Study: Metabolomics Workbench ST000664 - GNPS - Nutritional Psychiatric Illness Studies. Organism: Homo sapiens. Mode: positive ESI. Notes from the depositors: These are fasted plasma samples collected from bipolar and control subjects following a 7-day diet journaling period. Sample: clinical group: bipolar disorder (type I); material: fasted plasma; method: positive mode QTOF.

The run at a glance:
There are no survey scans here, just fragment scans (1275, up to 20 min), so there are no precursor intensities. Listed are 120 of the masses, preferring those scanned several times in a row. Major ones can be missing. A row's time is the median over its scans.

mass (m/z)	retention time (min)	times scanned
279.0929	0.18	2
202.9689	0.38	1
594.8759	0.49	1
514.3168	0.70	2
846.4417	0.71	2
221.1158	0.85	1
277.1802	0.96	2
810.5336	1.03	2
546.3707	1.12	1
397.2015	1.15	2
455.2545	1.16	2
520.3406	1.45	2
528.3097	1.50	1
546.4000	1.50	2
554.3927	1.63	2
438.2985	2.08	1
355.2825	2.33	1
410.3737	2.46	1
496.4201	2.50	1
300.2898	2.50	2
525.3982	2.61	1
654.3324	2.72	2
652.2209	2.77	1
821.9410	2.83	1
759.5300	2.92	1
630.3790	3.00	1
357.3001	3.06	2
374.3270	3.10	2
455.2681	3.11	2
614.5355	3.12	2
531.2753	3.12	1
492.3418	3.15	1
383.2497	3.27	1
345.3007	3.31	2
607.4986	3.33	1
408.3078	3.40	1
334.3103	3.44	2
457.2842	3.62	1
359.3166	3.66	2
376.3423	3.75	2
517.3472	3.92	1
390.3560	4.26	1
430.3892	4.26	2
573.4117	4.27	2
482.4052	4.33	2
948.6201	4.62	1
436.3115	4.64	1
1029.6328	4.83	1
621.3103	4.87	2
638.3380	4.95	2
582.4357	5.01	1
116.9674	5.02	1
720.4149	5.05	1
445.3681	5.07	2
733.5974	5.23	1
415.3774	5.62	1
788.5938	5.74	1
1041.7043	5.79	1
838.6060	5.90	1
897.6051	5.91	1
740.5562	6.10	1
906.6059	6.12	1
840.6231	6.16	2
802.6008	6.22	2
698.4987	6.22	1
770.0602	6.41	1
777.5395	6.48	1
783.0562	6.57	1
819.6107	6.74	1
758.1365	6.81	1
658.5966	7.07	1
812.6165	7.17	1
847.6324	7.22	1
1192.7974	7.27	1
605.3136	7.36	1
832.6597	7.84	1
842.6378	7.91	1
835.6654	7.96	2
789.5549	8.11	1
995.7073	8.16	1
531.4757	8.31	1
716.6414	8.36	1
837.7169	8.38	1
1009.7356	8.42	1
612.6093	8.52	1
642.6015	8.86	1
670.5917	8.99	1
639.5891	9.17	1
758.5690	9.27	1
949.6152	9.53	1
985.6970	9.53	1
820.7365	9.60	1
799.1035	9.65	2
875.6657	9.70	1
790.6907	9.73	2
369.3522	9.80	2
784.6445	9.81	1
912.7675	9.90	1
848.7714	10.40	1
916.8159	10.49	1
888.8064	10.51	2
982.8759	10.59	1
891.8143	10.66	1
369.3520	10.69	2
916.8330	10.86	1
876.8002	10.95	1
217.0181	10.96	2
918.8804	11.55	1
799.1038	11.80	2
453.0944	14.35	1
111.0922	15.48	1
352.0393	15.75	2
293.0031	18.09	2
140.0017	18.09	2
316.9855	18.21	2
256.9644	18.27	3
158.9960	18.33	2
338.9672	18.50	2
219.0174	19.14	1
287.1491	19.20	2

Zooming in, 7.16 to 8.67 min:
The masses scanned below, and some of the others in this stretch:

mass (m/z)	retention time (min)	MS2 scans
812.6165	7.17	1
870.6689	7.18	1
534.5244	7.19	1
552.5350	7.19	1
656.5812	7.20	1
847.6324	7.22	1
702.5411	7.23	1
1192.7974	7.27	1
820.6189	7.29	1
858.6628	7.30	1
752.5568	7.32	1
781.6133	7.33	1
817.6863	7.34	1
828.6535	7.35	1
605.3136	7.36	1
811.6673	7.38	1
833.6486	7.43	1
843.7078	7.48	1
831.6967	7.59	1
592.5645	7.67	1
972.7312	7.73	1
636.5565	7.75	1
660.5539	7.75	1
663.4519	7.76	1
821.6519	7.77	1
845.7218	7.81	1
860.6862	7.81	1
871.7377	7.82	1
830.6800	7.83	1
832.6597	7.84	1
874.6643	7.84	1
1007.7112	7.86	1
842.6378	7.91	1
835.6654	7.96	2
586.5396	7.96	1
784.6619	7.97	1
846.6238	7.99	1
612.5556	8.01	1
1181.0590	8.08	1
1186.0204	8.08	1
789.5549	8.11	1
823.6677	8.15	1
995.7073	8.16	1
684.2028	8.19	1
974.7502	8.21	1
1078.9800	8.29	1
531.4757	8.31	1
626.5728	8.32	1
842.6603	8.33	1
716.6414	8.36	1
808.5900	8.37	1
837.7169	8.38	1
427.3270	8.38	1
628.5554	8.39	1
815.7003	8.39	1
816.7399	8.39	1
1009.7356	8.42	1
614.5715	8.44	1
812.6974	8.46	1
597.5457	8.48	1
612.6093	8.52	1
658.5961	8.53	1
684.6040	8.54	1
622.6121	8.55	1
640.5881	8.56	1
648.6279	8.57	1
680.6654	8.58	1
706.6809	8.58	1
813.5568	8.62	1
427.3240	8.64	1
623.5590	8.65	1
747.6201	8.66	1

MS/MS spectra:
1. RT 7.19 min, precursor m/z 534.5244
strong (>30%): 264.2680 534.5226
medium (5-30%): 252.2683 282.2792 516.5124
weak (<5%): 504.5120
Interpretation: Ion formula C35H68NO2+; adduct and structure open. (p = 1.00).
Annotated peaks:
- 252.2683: C17H34N+
- 264.2680: C18H34N+
- 282.2792: C18H36NO+
- 504.5120: C34H66NO+ (CH2O lost)
- 516.5124: C35H66NO+ (H2O lost)
- 534.5226: precursor

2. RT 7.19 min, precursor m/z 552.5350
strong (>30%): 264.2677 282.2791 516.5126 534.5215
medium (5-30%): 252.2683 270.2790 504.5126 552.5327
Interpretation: Cer 18:1;O2/17:0, C35H69NO3, [M+H]+; ceramide by its class-specific fragments.
Annotated peaks:
- 252.2683: C17H34N+
- 264.2677: C18H34N+
- 270.2790: C17H36NO+
- 282.2791: C18H36NO+
- 504.5126: C34H66NO+ (CH4O2 lost)
- 516.5126: C35H66NO+ (2 H2O lost)
- 552.5327: precursor

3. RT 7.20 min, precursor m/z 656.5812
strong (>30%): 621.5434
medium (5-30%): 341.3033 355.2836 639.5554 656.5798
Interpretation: Ion formula probably C39H78NO6+.
Annotated peaks:
- 341.3033: C21H41O3+
- 355.2836: C21H39O4+
- 621.5434: C39H73O5+ (H2O + NH3 lost)
- 639.5554: C39H75O6+ (NH3 lost)
- 656.5798: precursor

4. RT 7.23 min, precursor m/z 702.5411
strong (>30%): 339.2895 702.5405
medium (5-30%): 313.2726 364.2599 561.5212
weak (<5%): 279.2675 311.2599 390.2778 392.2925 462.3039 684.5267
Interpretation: Likely formula C39H76NO7P ([M+H]+, ion C39H77NO7P+). (p = 1.00).
Annotated peaks:
- 279.2675: C19H35O+
- 311.2599: C19H35O3+
- 313.2726: C19H37O3+
- 339.2895: C21H39O3+
- 364.2599: C18H39NO4P+
- 390.2778: C20H41NO4P+
- 392.2925: C20H43NO4P+
- 561.5212: C37H69O3+ (C2H8NO4P lost)
- 702.5405: precursor

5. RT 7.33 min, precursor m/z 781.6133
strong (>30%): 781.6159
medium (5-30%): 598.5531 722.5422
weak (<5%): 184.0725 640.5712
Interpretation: Likely formula C43H87N2O6P ([M+Na]+, ion C43H87N2NaO6P+). (p = 0.90).
Annotated peaks:
- 640.5712: C42H74NO3+
- 722.5422: C40H78NNaO6P+ (C3H9N lost)
- 781.6159: precursor

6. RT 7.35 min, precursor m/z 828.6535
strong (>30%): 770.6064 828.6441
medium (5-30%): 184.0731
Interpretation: Ion formula probably C47H91NO8P+.
Annotated peaks:
- 184.0731: C5H15NO4P+
- 770.6064: C44H85NO7P+ (C3H6O lost)
- 828.6441: precursor

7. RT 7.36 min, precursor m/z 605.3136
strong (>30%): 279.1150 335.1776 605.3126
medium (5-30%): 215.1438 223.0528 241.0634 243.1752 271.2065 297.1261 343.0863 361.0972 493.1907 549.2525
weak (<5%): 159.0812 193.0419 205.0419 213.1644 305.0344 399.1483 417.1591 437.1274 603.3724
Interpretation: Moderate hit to Bis (2,4-di-tert-butylphenyl) pentaerythritol diphosphite, CC(C)(C)c1ccc(OP2OCC3(CO2)COP(Oc2ccc(C(C)(C)C)cc2C(C)(C)C)OC3)c(C(C)(C)C)c1; C33H50O6P2 as [M+H]+. The formula is firmer than the structure.
Annotated peaks:
- 159.0812: C11H11O+
- 213.1644: C16H21+
- 215.1438: C15H19O+
- 223.0528: C11H12O3P+
- 243.1752: C17H23O+
- 271.2065: C19H27O+
- 279.1150: C15H20O3P+
- 335.1776: C19H28O3P+
- 605.3126: precursor

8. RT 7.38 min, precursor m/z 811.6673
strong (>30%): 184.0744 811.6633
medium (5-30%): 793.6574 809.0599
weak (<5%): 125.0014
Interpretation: Fragments are those of a sphingomyelin. Mass fits SM 42:3;O2, C47H91N2O6P, as [M+H]+.
Annotated peaks:
- 184.0744: C5H15NO4P+
- 793.6574: C47H90N2O5P+ (H2O lost)
- 811.6633: precursor

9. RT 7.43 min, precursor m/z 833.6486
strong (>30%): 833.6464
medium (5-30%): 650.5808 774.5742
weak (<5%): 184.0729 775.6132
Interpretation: Comes out with scan 8, and together they fit one molecule, C47H91N2O6P, as [M+H]+ there and [M+Na]+ here. [M+Na]+ of SM 42:3;O2, C47H91N2O6P. (p = 0.96).
Annotated peaks:
- 774.5742: C44H82NNaO6P+ (C3H9N lost)
- 833.6464: precursor

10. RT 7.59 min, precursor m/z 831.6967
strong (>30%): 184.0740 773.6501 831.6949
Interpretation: Ion formula probably C48H97NO7P+. The selected precursor is its M+1 isotope peak.

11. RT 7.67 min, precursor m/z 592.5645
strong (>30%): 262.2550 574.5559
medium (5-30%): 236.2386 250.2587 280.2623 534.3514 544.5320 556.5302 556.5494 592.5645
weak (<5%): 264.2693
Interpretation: A weak lead: Cer 38:2;O2, C38H73NO3, [M+H]+. (p = 0.57).
Annotated peaks:
- 236.2386: C16H30N+
- 262.2550: C18H32N+
- 264.2693: C18H34N+
- 280.2623: C18H34NO+
- 556.5494: C38H70NO+ (2 H2O lost)
- 574.5559: C38H72NO2+ (H2O lost)
- 592.5645: precursor

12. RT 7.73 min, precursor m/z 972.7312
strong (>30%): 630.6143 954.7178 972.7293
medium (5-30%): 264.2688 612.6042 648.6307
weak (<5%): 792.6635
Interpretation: Ion formula C54H102NO13+; adduct and structure open. A better scan would help confirm this.

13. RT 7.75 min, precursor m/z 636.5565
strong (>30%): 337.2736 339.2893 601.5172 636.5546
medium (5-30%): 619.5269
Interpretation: Level 3: DG 18:1_18:2 | C39H70O5 | [M+NH4]+.
Annotated peaks:
- 337.2736: C21H37O3+
- 339.2893: C21H39O3+
- 601.5172: C39H69O4+ (H2O + NH3 lost)
- 619.5269: C39H71O5+ (NH3 lost)
- 636.5546: precursor

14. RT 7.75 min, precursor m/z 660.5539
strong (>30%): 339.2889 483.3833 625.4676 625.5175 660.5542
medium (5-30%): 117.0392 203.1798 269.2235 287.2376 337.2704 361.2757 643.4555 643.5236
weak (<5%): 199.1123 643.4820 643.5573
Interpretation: The fragments point to diacylglycerol: DG 18:1_20:4, C41H70O5, [M+NH4]+.
Annotated peaks:
- 199.1123: C14H15O+
- 203.1798: C15H23+
- 287.2376: C20H31O+
- 339.2889: C21H39O3+
- 361.2757: C23H37O3+
- 625.5175: C41H69O4+ (H2O + NH3 lost)
- 660.5542: precursor

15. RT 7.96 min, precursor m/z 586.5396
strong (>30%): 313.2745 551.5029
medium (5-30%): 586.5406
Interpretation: diacylglycerol; DG 16:0_16:0; C35H68O5; [M+NH4]+.
Annotated peaks:
- 313.2745: C19H37O3+
- 551.5029: C35H67O4+ (H2O + NH3 lost)
- 586.5406: precursor

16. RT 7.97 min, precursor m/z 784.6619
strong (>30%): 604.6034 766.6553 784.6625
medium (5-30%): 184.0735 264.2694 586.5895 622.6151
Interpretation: Likely formula C46H89NO8 ([M+H]+, ion C46H90NO8+). (p = 1.00).
Annotated peaks:
- 264.2694: C18H34N+
- 586.5895: C40H76NO+ (C6H14O7 lost)
- 604.6034: C40H78NO2+ (C6H12O6 lost)
- 622.6151: C40H80NO3+ (C6H10O5 lost)
- 766.6553: C46H88NO7+ (H2O lost)
- 784.6625: precursor

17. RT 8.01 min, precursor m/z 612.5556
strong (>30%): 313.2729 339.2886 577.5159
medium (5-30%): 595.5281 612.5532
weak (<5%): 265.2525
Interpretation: Lipid: DG 16:0_18:1 (C37H70O5, [M+NH4]+). Chain lengths come from the fragments; sn-positions and double-bond positions are open.
Annotated peaks:
- 265.2525: C18H33O+
- 313.2729: C19H37O3+
- 339.2886: C21H39O3+
- 595.5281: C37H71O5+ (NH3 lost)
- 612.5532: precursor

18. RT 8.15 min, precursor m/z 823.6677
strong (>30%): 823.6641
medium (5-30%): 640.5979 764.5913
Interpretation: [M+Na]+ of SM 41:1;O2, C46H93N2O6P. (p = 0.95).
Annotated peaks:
- 764.5913: C43H84NNaO6P+ (C3H9N lost)
- 823.6641: precursor

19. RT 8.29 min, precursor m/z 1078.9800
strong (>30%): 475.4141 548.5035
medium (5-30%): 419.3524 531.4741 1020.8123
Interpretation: Ion formula probably C70H128NO6+. This ion alone may not settle the call. Much of the strong signal is not assigned to this ion.

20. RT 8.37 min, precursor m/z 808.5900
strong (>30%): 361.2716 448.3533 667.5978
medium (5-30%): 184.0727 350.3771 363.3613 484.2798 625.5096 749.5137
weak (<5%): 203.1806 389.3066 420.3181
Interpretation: Ion formula probably C46H83NO8P+. (p = 0.71). Likely class: Glycerophospholipids.
Annotated peaks:
- 184.0727: C5H15NO4P+
- 203.1806: C15H23+
- 350.3771: C24H48N+
- 363.3613: C25H47O+
- 389.3066: C25H41O3+
- 448.3533: C24H51NO4P+
- 484.2798: C25H43NO6P+
- 749.5137: C43H74O8P+ (C3H9N lost)

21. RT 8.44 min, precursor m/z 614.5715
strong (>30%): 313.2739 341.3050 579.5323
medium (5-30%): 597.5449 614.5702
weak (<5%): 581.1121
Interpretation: Level 3: DG 16:0_18:0 | C37H72O5 | [M+NH4]+.
Annotated peaks:
- 313.2739: C19H37O3+
- 341.3050: C21H41O3+
- 579.5323: C37H71O4+ (H2O + NH3 lost)
- 597.5449: C37H73O5+ (NH3 lost)
- 614.5702: precursor

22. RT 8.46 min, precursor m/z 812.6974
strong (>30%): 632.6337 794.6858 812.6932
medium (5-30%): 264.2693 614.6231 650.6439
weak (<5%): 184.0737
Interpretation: Likely formula C48H93NO8 ([M+H]+, ion C48H94NO8+). (p = 1.00). Likely class: Sphingolipids.
Annotated peaks:
- 264.2693: C18H34N+
- 614.6231: C42H80NO+ (C6H14O7 lost)
- 632.6337: C42H82NO2+ (C6H12O6 lost)
- 650.6439: C42H84NO3+ (C6H10O5 lost)
- 794.6858: C48H92NO7+ (H2O lost)
- 812.6932: precursor

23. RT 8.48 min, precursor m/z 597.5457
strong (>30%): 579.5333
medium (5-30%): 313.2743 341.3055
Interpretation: Appears at about the same time as scan 21, and together they fit one molecule, C37H72O5, as [M+NH4]+ there and [M+H]+ here. So this ion is probably C37H73O5+.
Annotated peaks:
- 313.2743: C19H37O3+
- 341.3055: C21H41O3+
- 579.5333: C37H71O4+ (H2O lost)

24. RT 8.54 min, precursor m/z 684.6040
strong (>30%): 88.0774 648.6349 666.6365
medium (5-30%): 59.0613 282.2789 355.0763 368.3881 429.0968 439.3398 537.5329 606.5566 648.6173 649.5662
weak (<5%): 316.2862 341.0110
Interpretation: Mass differences fit C6H6 to 606.5566. Small ions: 59.0613 C2H7N2+.

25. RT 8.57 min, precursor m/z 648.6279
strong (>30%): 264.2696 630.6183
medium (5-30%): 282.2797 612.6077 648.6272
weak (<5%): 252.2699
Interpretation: The fragments point to ceramide: Cer 18:1;O2/24:1, C42H81NO3, [M+H]+.
Annotated peaks:
- 252.2699: C17H34N+
- 264.2696: C18H34N+
- 282.2797: C18H36NO+
- 612.6077: C42H78NO+ (2 H2O lost)
- 630.6183: C42H80NO2+ (H2O lost)
- 648.6272: precursor

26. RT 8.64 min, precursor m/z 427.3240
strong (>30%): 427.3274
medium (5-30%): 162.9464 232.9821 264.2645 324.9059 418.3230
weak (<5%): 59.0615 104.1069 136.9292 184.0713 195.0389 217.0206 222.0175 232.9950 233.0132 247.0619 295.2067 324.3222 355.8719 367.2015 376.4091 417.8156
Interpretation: Small ions: 104.1069 C5H14NO+, 59.0615 C2H7N2+.

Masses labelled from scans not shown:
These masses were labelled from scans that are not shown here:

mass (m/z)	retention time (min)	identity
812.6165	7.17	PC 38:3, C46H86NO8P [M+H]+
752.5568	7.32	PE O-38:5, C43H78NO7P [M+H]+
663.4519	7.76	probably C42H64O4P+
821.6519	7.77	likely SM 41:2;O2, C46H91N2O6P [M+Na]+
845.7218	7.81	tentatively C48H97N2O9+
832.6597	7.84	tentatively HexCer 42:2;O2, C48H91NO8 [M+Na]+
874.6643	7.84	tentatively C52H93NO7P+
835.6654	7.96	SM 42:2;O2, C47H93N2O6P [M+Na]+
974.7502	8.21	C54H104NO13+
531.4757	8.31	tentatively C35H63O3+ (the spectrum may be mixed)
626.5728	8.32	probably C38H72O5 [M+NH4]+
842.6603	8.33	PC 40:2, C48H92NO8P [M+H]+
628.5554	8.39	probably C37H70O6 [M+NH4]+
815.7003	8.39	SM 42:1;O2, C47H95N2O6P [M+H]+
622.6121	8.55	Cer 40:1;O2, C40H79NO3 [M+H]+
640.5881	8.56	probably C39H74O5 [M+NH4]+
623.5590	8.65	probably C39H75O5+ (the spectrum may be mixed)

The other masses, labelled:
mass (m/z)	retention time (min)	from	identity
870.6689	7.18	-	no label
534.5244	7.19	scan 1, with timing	probably [M+H-H2O]+ of the molecule that gives 552.5350 (Cer 18:1;O2/17:0)
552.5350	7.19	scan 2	Cer 18:1;O2/17:0, C35H69NO3 [M+H]+
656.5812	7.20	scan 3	tentatively C39H78NO6+
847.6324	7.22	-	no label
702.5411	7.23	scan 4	probably C39H76NO7P [M+H]+
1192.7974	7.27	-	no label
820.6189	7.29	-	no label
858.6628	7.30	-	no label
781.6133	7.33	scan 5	probably C43H87N2O6P [M+Na]+
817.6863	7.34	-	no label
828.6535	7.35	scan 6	tentatively C47H91NO8P+
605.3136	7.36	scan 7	tentatively Bis (2,4-di-tert-butylphenyl) pentaerythritol diphosphite or an isomer, C33H50O6P2 [M+H]+, usually a lab contaminant
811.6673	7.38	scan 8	SM 42:3;O2, C47H91N2O6P [M+H]+
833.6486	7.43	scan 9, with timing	probably [M+Na]+ of the molecule that gives 811.6673 (SM 42:3;O2)
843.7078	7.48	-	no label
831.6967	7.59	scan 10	perhaps an isotope peak of C48H97NO7P+
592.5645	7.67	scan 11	tentatively Cer 38:2;O2, C38H73NO3 [M+H]+
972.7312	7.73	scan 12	probably C54H102NO13+
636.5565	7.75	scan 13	DG 18:1_18:2, C39H70O5 [M+NH4]+
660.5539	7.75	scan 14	DG 18:1_20:4, C41H70O5 [M+NH4]+
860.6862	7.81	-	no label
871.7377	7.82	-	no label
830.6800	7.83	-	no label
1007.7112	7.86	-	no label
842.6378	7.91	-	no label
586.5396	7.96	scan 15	DG 16:0_16:0, C35H68O5 [M+NH4]+
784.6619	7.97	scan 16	probably C46H89NO8 [M+H]+
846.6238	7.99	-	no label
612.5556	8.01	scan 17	DG 16:0_18:1, C37H70O5 [M+NH4]+
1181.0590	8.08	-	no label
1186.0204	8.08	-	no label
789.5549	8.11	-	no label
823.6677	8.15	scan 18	SM 41:1;O2, C46H93N2O6P [M+Na]+
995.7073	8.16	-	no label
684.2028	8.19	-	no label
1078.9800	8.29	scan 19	tentatively C70H128NO6+ (the spectrum may be mixed)
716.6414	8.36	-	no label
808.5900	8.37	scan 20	tentatively C46H83NO8P+
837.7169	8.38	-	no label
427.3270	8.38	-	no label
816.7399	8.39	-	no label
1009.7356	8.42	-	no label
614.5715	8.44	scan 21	DG 16:0_18:0, C37H72O5 [M+NH4]+
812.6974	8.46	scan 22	probably C48H93NO8 [M+H]+
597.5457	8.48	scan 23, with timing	probably [M+H]+ of the molecule that gives 614.5715 (DG 16:0_18:0)
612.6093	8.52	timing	probably [M+H-2H2O]+ of the molecule that gives 648.6279 (Cer 18:1;O2/24:1)
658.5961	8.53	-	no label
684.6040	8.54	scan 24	no label
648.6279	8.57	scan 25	Cer 18:1;O2/24:1, C42H81NO3 [M+H]+
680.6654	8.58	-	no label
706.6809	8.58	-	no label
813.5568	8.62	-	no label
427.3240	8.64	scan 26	no label
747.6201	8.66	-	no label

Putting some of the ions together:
- At 7.19 min, 2 masses probably come from one molecule, Cer 18:1;O2/17:0 (C35H69NO3): 552.5350 [M+H]+ and 534.5244 [M+H-H2O]+.
- At 7.38 min, 2 masses probably come from one molecule, SM 42:3;O2 (C47H91N2O6P): 811.6673 [M+H]+ and 833.6486 [M+Na]+.
- At 8.44 min, 2 masses probably come from one molecule, DG 16:0_18:0 (C37H72O5): 614.5715 [M+NH4]+ and 597.5457 [M+H]+.
- At 8.57 min, 2 masses probably come from one molecule, Cer 18:1;O2/24:1 (C42H81NO3): 648.6279 [M+H]+ and 612.6093 [M+H-2H2O]+.